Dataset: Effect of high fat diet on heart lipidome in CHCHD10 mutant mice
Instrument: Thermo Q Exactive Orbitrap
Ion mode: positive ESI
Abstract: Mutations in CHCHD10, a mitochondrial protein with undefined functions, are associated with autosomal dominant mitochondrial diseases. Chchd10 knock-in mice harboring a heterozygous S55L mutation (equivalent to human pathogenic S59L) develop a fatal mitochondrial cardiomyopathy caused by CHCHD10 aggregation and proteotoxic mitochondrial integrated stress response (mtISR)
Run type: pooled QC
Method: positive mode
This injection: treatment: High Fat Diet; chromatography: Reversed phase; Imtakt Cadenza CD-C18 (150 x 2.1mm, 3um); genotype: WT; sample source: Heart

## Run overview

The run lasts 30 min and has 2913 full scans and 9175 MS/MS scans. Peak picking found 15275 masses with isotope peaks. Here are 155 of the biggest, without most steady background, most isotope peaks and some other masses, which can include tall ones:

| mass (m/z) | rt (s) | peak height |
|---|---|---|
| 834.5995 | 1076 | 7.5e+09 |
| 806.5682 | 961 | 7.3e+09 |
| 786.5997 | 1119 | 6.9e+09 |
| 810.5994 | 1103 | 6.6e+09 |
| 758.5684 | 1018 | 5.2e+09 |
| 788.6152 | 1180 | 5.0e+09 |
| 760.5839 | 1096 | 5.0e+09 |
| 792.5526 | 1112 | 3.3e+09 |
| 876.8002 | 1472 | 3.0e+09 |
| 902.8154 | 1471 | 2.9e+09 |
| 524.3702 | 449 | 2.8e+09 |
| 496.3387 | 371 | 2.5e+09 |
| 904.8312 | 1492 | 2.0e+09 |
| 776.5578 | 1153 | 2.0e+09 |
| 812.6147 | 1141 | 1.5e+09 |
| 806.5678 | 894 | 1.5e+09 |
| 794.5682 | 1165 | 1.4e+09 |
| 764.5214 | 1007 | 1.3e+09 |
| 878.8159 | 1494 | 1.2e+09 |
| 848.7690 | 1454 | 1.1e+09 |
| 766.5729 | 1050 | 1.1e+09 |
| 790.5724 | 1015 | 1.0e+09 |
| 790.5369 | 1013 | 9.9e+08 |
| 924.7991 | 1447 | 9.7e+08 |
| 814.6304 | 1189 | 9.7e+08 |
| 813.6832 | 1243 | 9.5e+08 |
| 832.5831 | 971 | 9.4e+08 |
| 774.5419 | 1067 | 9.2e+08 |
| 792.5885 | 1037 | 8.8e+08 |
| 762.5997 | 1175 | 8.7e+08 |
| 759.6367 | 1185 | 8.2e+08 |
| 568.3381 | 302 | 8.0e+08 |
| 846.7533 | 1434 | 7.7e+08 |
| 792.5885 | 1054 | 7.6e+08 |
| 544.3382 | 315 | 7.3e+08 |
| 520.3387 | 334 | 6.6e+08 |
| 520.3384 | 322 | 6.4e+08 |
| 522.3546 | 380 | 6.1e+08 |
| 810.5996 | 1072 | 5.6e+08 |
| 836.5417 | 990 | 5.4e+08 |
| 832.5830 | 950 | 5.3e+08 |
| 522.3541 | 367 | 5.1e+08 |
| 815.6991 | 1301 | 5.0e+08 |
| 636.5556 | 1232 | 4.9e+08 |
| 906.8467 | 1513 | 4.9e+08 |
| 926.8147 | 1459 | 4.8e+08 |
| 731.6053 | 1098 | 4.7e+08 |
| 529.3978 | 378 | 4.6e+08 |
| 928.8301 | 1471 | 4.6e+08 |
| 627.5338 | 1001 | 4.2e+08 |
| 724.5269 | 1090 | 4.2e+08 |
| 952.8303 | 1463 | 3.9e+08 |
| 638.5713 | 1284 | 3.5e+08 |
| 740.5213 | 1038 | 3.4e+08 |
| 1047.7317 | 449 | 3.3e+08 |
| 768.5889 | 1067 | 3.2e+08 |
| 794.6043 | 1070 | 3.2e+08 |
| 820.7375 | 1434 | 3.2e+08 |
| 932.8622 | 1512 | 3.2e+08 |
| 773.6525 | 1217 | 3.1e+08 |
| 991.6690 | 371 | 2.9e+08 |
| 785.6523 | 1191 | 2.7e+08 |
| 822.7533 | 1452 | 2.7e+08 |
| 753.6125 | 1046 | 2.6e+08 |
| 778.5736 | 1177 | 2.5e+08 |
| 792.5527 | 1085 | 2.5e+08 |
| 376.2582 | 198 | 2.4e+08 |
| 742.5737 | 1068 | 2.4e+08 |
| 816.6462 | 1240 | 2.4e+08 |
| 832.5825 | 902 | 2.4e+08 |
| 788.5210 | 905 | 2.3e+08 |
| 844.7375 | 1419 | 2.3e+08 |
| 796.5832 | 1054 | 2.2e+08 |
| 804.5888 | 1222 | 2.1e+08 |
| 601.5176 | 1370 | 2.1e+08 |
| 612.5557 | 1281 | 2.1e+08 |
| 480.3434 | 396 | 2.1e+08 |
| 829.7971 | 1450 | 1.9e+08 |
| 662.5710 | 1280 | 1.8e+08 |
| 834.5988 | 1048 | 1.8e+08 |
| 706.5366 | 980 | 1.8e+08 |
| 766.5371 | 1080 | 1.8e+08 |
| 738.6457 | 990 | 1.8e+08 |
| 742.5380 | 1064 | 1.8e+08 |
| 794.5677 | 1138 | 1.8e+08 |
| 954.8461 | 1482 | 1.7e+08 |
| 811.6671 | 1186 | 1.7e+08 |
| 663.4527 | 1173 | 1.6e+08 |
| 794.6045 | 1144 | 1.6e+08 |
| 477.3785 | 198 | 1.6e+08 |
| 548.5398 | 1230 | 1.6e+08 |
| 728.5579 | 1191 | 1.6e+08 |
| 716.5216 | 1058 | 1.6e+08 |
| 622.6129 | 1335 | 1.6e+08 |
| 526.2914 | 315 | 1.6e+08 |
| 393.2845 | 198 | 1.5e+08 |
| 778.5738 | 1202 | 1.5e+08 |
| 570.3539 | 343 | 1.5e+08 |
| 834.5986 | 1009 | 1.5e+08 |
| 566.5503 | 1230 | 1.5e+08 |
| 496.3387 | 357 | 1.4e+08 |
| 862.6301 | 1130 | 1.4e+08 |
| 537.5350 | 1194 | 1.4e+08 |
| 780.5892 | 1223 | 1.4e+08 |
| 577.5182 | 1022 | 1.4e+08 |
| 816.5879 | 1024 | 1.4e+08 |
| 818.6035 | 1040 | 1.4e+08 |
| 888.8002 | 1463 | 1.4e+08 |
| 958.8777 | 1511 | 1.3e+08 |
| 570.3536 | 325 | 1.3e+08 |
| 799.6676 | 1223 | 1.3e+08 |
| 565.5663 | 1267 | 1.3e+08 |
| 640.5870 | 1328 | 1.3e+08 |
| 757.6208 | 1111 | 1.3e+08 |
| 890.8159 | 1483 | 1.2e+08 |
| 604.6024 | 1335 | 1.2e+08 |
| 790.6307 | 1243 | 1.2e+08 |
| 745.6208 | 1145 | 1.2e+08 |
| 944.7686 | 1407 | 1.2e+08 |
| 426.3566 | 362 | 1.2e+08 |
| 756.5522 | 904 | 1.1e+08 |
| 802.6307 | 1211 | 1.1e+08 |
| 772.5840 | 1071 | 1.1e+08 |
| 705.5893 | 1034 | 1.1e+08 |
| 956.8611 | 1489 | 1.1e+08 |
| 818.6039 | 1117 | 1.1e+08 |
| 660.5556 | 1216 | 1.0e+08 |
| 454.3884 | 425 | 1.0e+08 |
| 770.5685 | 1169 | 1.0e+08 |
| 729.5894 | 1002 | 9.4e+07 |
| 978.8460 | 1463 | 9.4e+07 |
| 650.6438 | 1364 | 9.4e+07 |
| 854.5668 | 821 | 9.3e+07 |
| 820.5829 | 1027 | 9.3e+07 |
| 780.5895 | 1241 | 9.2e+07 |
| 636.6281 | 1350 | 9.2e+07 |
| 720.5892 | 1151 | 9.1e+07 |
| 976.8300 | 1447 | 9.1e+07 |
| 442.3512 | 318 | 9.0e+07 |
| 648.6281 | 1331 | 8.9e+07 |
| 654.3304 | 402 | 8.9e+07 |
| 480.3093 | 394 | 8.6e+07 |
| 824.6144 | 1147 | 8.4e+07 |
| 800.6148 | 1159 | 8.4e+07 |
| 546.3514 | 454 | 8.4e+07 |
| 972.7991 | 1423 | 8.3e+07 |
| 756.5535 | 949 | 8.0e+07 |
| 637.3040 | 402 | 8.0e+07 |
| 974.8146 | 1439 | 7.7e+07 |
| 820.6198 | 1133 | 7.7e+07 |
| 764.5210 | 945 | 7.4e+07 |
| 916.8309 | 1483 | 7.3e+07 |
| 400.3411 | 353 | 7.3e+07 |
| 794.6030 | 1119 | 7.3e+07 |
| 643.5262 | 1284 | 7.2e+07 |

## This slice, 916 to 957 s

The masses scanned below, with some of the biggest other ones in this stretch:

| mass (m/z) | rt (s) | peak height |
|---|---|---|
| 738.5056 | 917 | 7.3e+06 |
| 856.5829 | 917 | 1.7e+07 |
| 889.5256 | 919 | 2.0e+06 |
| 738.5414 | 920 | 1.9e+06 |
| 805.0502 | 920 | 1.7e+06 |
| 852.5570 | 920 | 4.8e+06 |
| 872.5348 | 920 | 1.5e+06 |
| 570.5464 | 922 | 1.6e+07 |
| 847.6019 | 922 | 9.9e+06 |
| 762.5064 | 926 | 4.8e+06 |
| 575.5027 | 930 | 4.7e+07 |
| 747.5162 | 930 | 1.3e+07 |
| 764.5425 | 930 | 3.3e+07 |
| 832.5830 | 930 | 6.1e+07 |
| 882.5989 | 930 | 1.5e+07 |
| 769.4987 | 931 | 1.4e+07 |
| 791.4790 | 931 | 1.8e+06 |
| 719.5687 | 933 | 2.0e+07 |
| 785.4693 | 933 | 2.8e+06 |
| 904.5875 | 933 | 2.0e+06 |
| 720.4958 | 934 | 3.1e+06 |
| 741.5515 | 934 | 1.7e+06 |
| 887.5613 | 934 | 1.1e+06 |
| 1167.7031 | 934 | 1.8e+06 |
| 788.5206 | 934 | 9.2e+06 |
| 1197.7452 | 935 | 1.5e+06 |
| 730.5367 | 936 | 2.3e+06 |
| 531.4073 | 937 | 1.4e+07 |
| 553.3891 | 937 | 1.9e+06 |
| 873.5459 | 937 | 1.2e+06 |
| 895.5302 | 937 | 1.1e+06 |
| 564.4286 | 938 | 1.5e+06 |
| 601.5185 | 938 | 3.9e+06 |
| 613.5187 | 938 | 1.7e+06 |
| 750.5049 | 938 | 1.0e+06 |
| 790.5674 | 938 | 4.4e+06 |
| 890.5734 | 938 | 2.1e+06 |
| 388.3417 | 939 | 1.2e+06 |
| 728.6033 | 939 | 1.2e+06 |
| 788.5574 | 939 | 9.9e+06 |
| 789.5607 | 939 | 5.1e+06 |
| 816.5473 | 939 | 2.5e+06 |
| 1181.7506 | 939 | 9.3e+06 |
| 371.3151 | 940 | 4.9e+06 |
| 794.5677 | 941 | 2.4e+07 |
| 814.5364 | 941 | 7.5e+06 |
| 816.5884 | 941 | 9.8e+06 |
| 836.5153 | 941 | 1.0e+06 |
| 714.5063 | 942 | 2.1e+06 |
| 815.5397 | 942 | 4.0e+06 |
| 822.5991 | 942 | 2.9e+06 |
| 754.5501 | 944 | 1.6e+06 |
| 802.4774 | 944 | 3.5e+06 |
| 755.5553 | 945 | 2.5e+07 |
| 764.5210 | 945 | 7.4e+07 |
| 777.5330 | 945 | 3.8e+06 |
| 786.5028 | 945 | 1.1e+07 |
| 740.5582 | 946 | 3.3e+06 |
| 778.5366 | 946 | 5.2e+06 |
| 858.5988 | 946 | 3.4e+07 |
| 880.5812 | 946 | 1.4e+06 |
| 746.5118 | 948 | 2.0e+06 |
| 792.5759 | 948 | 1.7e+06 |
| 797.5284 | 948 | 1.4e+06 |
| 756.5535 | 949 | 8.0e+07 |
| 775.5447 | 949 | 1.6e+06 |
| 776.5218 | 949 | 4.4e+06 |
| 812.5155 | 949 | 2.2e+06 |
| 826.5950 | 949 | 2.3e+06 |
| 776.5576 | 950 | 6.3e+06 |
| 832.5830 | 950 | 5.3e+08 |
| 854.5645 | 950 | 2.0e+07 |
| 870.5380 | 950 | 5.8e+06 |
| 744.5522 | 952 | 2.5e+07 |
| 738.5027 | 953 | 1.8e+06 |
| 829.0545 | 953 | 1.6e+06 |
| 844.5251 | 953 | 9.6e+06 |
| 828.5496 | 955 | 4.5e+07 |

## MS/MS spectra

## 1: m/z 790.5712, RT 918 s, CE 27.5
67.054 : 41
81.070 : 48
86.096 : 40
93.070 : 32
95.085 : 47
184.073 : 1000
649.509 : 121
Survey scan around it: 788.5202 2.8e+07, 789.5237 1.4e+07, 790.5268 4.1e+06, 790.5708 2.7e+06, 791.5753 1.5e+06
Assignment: [M+H]+ of PC O-38:7, C46H80NO7P. (p = 0.91).
Assigned peaks:
95.085 C7H11+
81.070 C6H9+
67.054 C5H7+

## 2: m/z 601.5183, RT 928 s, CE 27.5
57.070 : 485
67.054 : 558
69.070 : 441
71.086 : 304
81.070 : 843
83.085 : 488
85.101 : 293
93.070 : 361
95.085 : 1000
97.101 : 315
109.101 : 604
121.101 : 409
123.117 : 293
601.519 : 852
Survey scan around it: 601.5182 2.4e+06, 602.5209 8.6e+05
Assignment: The ion is C39H69O4+. (p = 0.99). Class: Glycerolipids.
Assigned peaks:
601.519 C39H69O4+ (precursor)
123.117 C9H15+
121.101 C9H13+
109.101 C8H13+
97.101 C7H13+
95.085 C7H11+
93.070 C7H9+
85.101 C6H13+
83.085 C6H11+
81.070 C6H9+
71.086 C5H11+
69.070 C5H9+
67.054 C5H7+
57.070 C4H9+

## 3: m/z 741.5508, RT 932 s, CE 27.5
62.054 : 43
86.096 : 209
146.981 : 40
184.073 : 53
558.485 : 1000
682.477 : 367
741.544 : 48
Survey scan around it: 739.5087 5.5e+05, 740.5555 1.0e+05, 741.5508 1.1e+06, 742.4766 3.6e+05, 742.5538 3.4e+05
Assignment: C39H79N2NaO7P+; most likely C39H79N2O7P as [M+Na]+. No structure assigned. (p = 0.97). Class: Sphingolipids.
Assigned peaks:
741.544 C39H79N2NaO7P+ (precursor)
682.477 C36H70NNaO7P+ loss of C3H9N
558.485 C34H65NNaO3+
86.096 C5H12N+

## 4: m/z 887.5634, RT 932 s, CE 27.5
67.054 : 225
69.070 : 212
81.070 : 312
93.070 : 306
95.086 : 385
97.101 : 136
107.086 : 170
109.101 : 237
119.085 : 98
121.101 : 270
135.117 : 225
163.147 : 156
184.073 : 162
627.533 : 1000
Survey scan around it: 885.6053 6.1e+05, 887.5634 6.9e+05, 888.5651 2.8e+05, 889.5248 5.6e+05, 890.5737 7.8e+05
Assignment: C47H84O13P+; most likely C47H83O13P as [M+H]+. No structure assigned. (p = 0.94). Class: Glycerophospholipids.
Assigned peaks:
627.533 C41H71O4+
163.147 C12H19+
135.117 C10H15+
121.101 C9H13+
119.085 C9H11+
109.101 C8H13+
107.086 C8H11+
97.101 C7H13+
95.086 C7H11+
93.070 C7H9+
81.070 C6H9+
69.070 C5H9+
67.054 C5H7+

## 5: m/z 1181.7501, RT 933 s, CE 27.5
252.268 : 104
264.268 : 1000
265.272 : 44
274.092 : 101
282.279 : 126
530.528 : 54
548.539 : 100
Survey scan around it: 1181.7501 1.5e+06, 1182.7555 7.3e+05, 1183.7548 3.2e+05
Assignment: The ion is C59H109N2O21+. (p = 0.98). Class: Sphingolipids.
Assigned peaks:
282.279 C18H36NO+
274.092 C11H16NO7+
264.268 C18H34N+
252.268 C17H34N+

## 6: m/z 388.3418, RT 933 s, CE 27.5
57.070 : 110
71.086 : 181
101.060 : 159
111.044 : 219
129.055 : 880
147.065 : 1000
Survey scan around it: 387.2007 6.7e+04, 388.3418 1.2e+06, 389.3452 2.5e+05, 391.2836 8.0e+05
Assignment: The ion is C22H46NO4+. (p = 1.00). Class: Fatty Acyls.
Assigned peaks:
147.065 C6H11O4+
129.055 C6H9O3+
111.044 C6H7O2+
101.060 C5H9O2+
71.086 C5H11+
57.070 C4H9+

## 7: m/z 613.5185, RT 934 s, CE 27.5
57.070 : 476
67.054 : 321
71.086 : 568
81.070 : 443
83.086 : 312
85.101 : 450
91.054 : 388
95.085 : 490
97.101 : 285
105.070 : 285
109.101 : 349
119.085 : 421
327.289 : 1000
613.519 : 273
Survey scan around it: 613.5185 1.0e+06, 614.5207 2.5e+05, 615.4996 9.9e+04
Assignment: The ion is C40H69O4+. (p = 1.00). Class: Glycerolipids.
Assigned peaks:
613.519 C40H69O4+ (precursor)
327.289 C20H39O3+
119.085 C9H11+
109.101 C8H13+
105.070 C8H9+
97.101 C7H13+
95.085 C7H11+
91.054 C7H7+
85.101 C6H13+
83.086 C6H11+
81.070 C6H9+
71.086 C5H11+
67.054 C5H7+
57.070 C4H9+

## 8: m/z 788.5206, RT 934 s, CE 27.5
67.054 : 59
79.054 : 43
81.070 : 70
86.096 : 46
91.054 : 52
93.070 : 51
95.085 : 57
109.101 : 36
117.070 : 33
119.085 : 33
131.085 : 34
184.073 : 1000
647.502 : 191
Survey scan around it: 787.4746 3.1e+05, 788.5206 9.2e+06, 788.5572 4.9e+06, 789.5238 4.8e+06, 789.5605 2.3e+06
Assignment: The ion is C45H75NO8P+. (p = 1.00). Class: Glycerophospholipids.
Assigned peaks:
647.502 C43H67O4+
95.085 C7H11+
93.070 C7H9+
91.054 C7H7+
86.096 C5H12N+
81.070 C6H9+
79.054 C6H7+
67.054 C5H7+

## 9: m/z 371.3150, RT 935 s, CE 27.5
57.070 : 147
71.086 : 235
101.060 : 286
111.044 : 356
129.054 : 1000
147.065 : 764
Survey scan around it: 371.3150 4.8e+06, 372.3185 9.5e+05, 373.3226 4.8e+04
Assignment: [M+H]+, C22H42O4, CCCCC(CC)COC(=O)CCCCC(=O)OCC(CC)CCCC, Di(2-ethylhexyl) adipate [level 2]. Compound class: Fatty Acyls.
Assigned peaks:
147.065 C6H11O4+
129.054 C6H9O3+
111.044 C6H7O2+
101.060 C5H9O2+
71.086 C5H11+
57.070 C4H9+

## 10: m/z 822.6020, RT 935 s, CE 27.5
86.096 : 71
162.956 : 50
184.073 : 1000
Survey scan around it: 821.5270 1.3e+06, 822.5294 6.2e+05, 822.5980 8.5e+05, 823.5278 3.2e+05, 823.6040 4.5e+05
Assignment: The ion is C47H85NO8P+. (p = 0.99). Class: Glycerophospholipids.
Assigned peaks:
86.096 C5H12N+

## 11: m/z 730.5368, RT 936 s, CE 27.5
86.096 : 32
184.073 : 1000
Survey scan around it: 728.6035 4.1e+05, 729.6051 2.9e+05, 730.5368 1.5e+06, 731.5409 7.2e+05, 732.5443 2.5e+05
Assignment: Fragments are those of a phosphatidylcholine. Mass fits PC 32:2, C40H76NO8P, as [M+H]+.

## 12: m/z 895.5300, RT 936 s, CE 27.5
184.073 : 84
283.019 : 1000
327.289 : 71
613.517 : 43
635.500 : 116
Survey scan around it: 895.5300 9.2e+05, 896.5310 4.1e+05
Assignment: C46H81NaO13P+; most likely C46H81O13P as [M+Na]+. No structure assigned. (p = 0.95). Class: Glycerophospholipids.
Assigned peaks:
327.289 C20H39O3+
283.019 C6H13NaO9P+

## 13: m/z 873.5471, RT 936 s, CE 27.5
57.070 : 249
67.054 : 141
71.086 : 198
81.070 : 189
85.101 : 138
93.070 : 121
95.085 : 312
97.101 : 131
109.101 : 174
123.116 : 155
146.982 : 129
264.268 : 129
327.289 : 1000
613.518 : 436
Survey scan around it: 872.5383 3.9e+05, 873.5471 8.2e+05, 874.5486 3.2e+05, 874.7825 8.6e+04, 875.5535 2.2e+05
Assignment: Appears at about the same time as scan 12, and the two masses fit one molecule, C46H81O13P, as [M+Na]+ there and [M+H]+ here. Likely the lipid PI 37:4 (C46H81O13P, [M+H]+). (p = 0.88).
Assigned peaks:
613.518 C40H69O4+
327.289 C20H39O3+
123.116 C9H15+
109.101 C8H13+
97.101 C7H13+
95.085 C7H11+
93.070 C7H9+
85.101 C6H13+
81.070 C6H9+
71.086 C5H11+
67.054 C5H7+
57.070 C4H9+

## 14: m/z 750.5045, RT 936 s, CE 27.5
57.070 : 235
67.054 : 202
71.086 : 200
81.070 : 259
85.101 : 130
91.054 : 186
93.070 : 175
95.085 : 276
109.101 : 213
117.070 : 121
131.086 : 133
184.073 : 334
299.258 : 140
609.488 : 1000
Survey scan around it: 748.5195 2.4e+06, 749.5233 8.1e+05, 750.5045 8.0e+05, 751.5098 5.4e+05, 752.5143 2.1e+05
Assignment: The ion is C42H73NO8P+. (p = 1.00). Class: Glycerophospholipids.
Assigned peaks:
609.488 C40H65O4+
299.258 C18H35O3+
131.086 C10H11+
117.070 C9H9+
109.101 C8H13+
95.085 C7H11+
93.070 C7H9+
91.054 C7H7+
85.101 C6H13+
81.070 C6H9+
71.086 C5H11+
67.054 C5H7+
57.070 C4H9+

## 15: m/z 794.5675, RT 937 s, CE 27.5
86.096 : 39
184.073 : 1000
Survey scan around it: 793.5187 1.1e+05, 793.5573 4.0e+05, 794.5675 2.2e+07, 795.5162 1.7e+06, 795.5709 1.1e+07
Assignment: C45H81NO8P+; most likely C45H80NO8P as [M+H]+. No structure assigned. (p = 1.00) Class: Glycerophospholipids.

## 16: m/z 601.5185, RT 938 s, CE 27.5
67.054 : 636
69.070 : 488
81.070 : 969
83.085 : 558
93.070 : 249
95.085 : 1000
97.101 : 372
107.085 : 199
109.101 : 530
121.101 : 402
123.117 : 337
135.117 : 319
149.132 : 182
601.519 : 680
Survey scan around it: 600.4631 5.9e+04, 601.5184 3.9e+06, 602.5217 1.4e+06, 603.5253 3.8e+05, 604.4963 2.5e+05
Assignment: C39H69O4+; most likely C39H70O5 as [M+H-H2O]+. No structure assigned. (p = 0.90). Class: Glycerolipids.
Assigned peaks:
601.519 C39H69O4+ (precursor)
149.132 C11H17+
135.117 C10H15+
123.117 C9H15+
121.101 C9H13+
109.101 C8H13+
107.085 C8H11+
97.101 C7H13+
95.085 C7H11+
93.070 C7H9+
83.085 C6H11+
81.070 C6H9+
69.070 C5H9+
67.054 C5H7+

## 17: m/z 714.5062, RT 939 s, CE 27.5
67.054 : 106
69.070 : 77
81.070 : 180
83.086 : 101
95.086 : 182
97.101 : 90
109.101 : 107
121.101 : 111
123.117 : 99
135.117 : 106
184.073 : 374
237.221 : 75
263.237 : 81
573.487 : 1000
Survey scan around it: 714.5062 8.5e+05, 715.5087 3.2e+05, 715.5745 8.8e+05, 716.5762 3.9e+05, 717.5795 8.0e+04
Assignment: The ion is C39H73NO8P+. (p = 0.99). Class: Glycerophospholipids.
Assigned peaks:
573.487 C37H65O4+
263.237 C18H31O+
237.221 C16H29O+
135.117 C10H15+
123.117 C9H15+
121.101 C9H13+
109.101 C8H13+
97.101 C7H13+
95.086 C7H11+
83.086 C6H11+
81.070 C6H9+
69.070 C5H9+
67.054 C5H7+

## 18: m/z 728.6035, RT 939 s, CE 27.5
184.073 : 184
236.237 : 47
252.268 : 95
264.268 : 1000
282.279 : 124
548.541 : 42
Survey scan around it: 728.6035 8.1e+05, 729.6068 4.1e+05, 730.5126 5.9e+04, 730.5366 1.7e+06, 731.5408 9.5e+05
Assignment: Level 3: HexCer 18:1;O2/18:0 | C42H81NO8 | [M+H]+.
Assigned peaks:
548.541 C36H70NO2+
282.279 C18H36NO+
264.268 C18H34N+
252.268 C17H34N+
236.237 C16H30N+

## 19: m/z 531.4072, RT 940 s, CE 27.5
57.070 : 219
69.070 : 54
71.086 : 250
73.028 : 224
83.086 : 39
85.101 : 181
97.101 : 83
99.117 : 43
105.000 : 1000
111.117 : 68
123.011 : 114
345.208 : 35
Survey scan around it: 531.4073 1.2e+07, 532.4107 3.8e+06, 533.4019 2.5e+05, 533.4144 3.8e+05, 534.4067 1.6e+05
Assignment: Likely CCCCCCCCCCCCOC(=O)CCSCCC(=O)OCCCCCCC(O)CCCCC or a close isomer (C30H58O5S, [M+H]+). (p = 0.87). Class: Carboxylic acids and derivatives.
Assigned peaks:
123.011 C3H7O3S+
111.117 C8H15+
105.000 C3H5O2S+
99.117 C7H15+
97.101 C7H13+
85.101 C6H13+
73.028 C3H5O2+
71.086 C5H11+
69.070 C5H9+
57.070 C4H9+

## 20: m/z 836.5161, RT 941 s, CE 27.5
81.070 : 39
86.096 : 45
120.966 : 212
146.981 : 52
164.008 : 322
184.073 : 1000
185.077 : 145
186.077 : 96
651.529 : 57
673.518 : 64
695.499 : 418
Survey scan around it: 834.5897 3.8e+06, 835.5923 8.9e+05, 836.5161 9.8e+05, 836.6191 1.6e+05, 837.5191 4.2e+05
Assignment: The ion is C47H76NNaO8P+. (p = 0.94). Class: Glycerophospholipids. This ion alone may not settle the call.
Assigned peaks:
164.008 C2H8NNaO4P+
146.981 C2H5NaO4P+
86.096 C5H12N+

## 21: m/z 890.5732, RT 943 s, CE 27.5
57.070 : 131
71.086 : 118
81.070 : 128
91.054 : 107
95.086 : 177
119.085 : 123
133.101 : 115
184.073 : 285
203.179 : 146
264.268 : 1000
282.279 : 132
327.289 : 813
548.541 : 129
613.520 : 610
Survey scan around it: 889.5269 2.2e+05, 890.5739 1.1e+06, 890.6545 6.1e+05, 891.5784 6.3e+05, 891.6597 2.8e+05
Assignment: Elutes with scan 13, and the two masses fit one molecule, C46H81O13P, as [M+H]+ there and [M+NH4]+ here. That would make the ion C46H85NO13P+.
Assigned peaks:
613.520 C40H69O4+
548.541 C36H70NO2+
327.289 C20H39O3+
282.279 C18H36NO+
264.268 C18H34N+
203.179 C15H23+
133.101 C10H13+
119.085 C9H11+
95.086 C7H11+
91.054 C7H7+
81.070 C6H9+
71.086 C5H11+
57.070 C4H9+

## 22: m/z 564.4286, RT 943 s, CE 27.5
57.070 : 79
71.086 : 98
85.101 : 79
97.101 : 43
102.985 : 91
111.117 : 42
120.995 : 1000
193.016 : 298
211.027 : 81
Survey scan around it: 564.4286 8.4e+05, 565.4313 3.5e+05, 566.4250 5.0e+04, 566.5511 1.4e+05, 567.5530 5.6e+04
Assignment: The ion is C30H62NO6S+. (p = 0.97).
Assigned peaks:
211.027 C6H11O6S+
193.016 C6H9O5S+
120.995 C3H5O3S+
111.117 C8H15+
102.985 C3H3O2S+
97.101 C7H13+
85.101 C6H13+
71.086 C5H11+
57.070 C4H9+

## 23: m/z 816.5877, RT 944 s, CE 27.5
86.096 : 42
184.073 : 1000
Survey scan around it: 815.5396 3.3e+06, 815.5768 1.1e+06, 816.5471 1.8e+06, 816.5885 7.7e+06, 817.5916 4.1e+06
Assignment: Tentative composition C46H84NNaO7P+. (p = 0.57). Class: Glycerophospholipids.
Assigned peaks:
86.096 C5H12N+

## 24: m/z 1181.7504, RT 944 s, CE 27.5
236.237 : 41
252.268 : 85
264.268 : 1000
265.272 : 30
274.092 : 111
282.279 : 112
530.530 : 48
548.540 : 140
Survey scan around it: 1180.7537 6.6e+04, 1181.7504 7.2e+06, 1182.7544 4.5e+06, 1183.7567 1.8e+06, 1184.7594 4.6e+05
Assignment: The ion is C59H109N2O21+. (p = 0.98). Class: Sphingolipids.
Assigned peaks:
282.279 C18H36NO+
274.092 C11H16NO7+
264.268 C18H34N+
252.268 C17H34N+
236.237 C16H30N+

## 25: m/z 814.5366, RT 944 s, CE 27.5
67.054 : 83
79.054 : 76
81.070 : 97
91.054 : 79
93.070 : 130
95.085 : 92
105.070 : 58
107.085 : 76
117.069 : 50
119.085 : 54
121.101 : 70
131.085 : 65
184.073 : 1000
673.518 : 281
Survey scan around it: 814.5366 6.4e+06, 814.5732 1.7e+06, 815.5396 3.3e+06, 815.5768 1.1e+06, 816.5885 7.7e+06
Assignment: The ion is C47H77NO8P+. (p = 0.98). Class: Glycerophospholipids.
Assigned peaks:
673.518 C45H69O4+
131.085 C10H11+
121.101 C9H13+
119.085 C9H11+
117.069 C9H9+
107.085 C8H11+
105.070 C8H9+
95.085 C7H11+
93.070 C7H9+
91.054 C7H7+
81.070 C6H9+
79.054 C6H7+
67.054 C5H7+

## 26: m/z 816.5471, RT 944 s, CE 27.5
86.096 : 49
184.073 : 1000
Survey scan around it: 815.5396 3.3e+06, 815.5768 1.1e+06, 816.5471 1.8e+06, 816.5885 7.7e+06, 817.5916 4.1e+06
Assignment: Appears at about the same time as scan 15, and together they fit one molecule, C45H80NO8P, as [M+H]+ there and [M+Na]+ here. The ion is then C45H80NNaO8P+.
Assigned peaks:
86.096 C5H12N+

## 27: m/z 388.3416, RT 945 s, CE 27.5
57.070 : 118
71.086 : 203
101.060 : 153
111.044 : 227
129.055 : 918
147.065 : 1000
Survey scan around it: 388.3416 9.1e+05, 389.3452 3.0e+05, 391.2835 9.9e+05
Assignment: The ion is C22H46NO4+. (p = 1.00). Class: Fatty Acyls.
Assigned peaks:
147.065 C6H11O4+
129.055 C6H9O3+
111.044 C6H7O2+
101.060 C5H9O2+
71.086 C5H11+
57.070 C4H9+

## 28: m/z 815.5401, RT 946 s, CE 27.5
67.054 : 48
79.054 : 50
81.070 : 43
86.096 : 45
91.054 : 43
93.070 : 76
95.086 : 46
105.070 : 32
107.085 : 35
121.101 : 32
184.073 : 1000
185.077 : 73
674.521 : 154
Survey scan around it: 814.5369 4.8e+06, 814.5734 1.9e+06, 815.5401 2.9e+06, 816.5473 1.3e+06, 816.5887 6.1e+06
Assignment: The ion is C47H77NO8P+. (p = 0.96) Class: Glycerophospholipids. The selected precursor is its M+1 isotope peak.

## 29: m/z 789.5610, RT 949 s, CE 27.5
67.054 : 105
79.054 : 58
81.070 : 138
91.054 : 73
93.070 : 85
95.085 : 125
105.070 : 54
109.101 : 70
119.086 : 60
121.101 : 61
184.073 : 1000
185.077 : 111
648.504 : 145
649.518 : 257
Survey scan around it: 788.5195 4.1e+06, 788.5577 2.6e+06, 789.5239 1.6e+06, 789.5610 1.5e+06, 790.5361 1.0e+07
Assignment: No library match. Formula: undetermined. Small ions: 121.101 C9H13+, 119.086 C9H11+, 109.101 C8H13+, 105.070 C8H9+, 95.085 C7H11+, 93.070 C7H9+, 91.054 C7H7+, 81.070 C6H9+, 79.054 C6H7+, 67.054 C5H7+. The spectrum may be mixed.

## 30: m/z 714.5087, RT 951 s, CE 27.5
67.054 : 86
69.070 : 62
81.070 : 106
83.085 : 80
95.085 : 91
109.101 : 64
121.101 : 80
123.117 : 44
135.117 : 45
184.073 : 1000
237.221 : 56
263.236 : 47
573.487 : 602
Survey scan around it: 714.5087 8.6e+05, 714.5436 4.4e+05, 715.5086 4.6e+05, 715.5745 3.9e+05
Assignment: The ion is C39H73NO8P+. (p = 0.99). Class: Glycerophospholipids.
Assigned peaks:
573.487 C37H65O4+
263.236 C18H31O+
237.221 C16H29O+
135.117 C10H15+
123.117 C9H15+
121.101 C9H13+
109.101 C8H13+
95.085 C7H11+
83.085 C6H11+
81.070 C6H9+
69.070 C5H9+
67.054 C5H7+

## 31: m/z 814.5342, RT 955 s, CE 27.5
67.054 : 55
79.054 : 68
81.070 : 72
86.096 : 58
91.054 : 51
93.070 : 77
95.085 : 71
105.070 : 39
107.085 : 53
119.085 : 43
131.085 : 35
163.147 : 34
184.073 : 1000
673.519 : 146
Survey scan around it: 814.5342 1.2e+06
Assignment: The ion is C47H77NO8P+. (p = 0.98). Class: Glycerophospholipids.
Assigned peaks:
673.519 C45H69O4+
119.085 C9H11+
107.085 C8H11+
95.085 C7H11+
93.070 C7H9+
91.054 C7H7+
86.096 C5H12N+
81.070 C6H9+
79.054 C6H7+
67.054 C5H7+

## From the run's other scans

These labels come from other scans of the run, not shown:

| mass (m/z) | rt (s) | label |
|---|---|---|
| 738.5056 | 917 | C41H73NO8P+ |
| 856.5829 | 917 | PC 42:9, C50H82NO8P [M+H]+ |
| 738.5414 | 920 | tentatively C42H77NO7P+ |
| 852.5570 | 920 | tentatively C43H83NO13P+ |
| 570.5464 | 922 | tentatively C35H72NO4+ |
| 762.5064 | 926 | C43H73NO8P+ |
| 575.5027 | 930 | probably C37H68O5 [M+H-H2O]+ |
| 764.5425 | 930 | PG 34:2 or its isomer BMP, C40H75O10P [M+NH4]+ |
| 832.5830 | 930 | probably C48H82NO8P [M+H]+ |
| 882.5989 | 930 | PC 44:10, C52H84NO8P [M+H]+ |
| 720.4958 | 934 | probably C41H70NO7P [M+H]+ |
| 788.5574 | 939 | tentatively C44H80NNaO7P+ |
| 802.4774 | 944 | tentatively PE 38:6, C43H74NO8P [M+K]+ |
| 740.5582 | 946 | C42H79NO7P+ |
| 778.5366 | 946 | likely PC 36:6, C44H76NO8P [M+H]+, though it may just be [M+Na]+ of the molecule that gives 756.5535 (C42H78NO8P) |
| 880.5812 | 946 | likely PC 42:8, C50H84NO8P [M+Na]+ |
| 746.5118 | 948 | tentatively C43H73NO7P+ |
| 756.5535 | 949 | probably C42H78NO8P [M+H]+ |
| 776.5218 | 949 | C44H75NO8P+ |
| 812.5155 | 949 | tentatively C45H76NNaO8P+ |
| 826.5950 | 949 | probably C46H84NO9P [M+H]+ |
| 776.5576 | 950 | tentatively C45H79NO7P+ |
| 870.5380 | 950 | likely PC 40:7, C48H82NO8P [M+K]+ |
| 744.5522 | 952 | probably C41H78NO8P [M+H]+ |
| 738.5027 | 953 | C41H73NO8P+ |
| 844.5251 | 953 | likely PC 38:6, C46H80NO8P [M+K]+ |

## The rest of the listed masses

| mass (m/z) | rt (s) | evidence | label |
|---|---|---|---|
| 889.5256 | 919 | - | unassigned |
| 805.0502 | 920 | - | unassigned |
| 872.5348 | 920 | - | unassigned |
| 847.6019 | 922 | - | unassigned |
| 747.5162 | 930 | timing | probably [M+H]+ of the molecule that gives 764.5425 (PG 34:2 or its isomer BMP) |
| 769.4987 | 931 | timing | probably [M+Na]+ of the molecule that gives 764.5425 (PG 34:2 or its isomer BMP) |
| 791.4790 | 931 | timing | probably [M+2Na-H]+ of the molecule that gives 764.5425 (PG 34:2 or its isomer BMP) |
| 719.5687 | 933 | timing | probably [M+H]+ of the molecule that gives 741.5515 (C39H79N2O7P) |
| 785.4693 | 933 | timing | probably [M+K]+ of the molecule that gives 764.5425 (PG 34:2 or its isomer BMP) |
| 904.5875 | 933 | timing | probably [M+NH4]+ of the molecule that gives 887.5613 (C47H83O13P) |
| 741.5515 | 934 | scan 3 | probably C39H79N2O7P [M+Na]+ |
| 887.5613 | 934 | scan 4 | probably C47H83O13P [M+H]+ |
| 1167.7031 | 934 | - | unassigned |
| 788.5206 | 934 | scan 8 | C45H75NO8P+ |
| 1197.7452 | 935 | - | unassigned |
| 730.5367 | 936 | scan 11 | PC 32:2, C40H76NO8P [M+H]+ |
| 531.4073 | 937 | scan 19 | likely CCCCCCCCCCCCOC(=O)CCSCCC(=O)OCCCCCCC(O)CCCCC or an isomer, C30H58O5S [M+H]+, usually a lab contaminant |
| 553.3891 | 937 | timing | probably [M+Na]+ of the molecule that gives 531.4073 (likely CCCCCCCCCCCCOC(=O)CCSCCC(=O)OCCCCCCC(O)CCCCC or an isomer), usually a lab contaminant |
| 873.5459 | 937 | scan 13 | likely PI 37:4, C46H81O13P [M+H]+ |
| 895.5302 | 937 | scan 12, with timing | probably [M+Na]+ of the molecule that gives 873.5459 (likely PI 37:4) |
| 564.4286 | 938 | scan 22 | C30H62NO6S+ |
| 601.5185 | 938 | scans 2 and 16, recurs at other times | probably C39H70O5 [M+H-H2O]+ (perhaps background, or a peak's tail) |
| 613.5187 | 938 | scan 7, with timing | C40H69O4+, probably an in-source fragment of the molecule that gives 873.5459 (likely PI 37:4) |
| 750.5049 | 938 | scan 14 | C42H73NO8P+ |
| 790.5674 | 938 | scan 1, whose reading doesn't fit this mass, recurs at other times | unassigned (perhaps background, or a peak's tail) |
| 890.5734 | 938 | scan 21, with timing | probably [M+NH4]+ of the molecule that gives 873.5459 (likely PI 37:4) |
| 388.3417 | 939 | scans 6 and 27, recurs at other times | C22H46NO4+ (perhaps background, or a peak's tail) |
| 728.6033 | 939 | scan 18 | HexCer 18:1;O2/18:0, C42H81NO8 [M+H]+ |
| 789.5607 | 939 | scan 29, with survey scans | probably an isotope peak of 788.5574 |
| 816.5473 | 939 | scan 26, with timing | probably [M+Na]+ of the molecule that gives 794.5677 (C45H80NO8P) |
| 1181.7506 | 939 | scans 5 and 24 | C59H109N2O21+ |
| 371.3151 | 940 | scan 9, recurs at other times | putatively Di(2-ethylhexyl) adipate, C22H42O4 [M+H]+, usually a lab contaminant (perhaps background, or a peak's tail) |
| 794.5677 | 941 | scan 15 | probably C45H80NO8P [M+H]+ |
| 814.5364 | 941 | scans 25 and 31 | C47H77NO8P+ |
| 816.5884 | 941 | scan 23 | tentatively C46H84NNaO7P+ |
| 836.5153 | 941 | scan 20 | probably C47H76NNaO8P+ |
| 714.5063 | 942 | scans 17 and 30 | C39H73NO8P+ |
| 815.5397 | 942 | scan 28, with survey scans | probably an isotope peak of 814.5364 |
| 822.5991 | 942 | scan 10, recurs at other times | C47H85NO8P+ (perhaps background, or a peak's tail) |
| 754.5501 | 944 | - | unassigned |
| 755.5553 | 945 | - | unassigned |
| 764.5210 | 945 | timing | probably [M+H]+ of the molecule that gives 802.4774 (tentatively PE 38:6) |
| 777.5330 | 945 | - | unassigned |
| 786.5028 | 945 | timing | probably [M+Na]+ of the molecule that gives 802.4774 (tentatively PE 38:6) |
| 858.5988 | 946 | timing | probably [M+H]+ of the molecule that gives 880.5812 (likely PC 42:8) |
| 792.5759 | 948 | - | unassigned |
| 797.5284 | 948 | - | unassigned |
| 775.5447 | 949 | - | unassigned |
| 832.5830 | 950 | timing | probably [M+H]+ of the molecule that gives 870.5380 (likely PC 40:7) |
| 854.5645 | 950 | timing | probably [M+Na]+ of the molecule that gives 870.5380 (likely PC 40:7) |
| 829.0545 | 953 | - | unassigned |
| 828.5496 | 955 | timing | probably [M+Na]+ of the molecule that gives 844.5251 (likely PC 38:6) |

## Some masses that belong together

- At 930 s, 5 masses probably come from one molecule, PG 34:2 or its isomer BMP (C40H75O10P): 764.5425 [M+NH4]+, 747.5162 [M+H]+, 769.4987 [M+Na]+, 785.4693 [M+K]+ and 791.4790 [M+2Na-H]+.
- At 934 s, 2 masses probably come from one molecule, C39H79N2O7P: 741.5515 [M+Na]+ and 719.5687 [M+H]+.
- At 934 s, 2 masses probably come from one molecule, C47H83O13P: 887.5613 [M+H]+ and 904.5875 [M+NH4]+.
- At 937 s, 2 masses probably come from one molecule, likely CCCCCCCCCCCCOC(=O)CCSCCC(=O)OCCCCCCC(O)CCCCC or an isomer (C30H58O5S), usually a lab contaminant: 531.4073 [M+H]+ and 553.3891 [M+Na]+.
- At 937 s, 4 masses probably come from one molecule, likely PI 37:4 (C46H81O13P): 873.5459 [M+H]+, 895.5302 [M+Na]+, 890.5734 [M+NH4]+ and 613.5187 fragment.
- At 941 s, 2 masses probably come from one molecule, C45H80NO8P: 794.5677 [M+H]+ and 816.5473 [M+Na]+.
- At 944 s, 3 masses probably come from one molecule, tentatively PE 38:6 (C43H74NO8P): 802.4774 [M+K]+, 764.5210 [M+H]+ and 786.5028 [M+Na]+.
- At 946 s, 2 masses probably come from one molecule, likely PC 42:8 (C50H84NO8P): 880.5812 [M+Na]+ and 858.5988 [M+H]+.
- At 950 s, 3 masses probably come from one molecule, likely PC 40:7 (C48H82NO8P): 870.5380 [M+K]+, 832.5830 [M+H]+ and 854.5645 [M+Na]+.
- At 953 s, 2 masses probably come from one molecule, likely PC 38:6 (C46H80NO8P): 844.5251 [M+K]+ and 828.5496 [M+Na]+.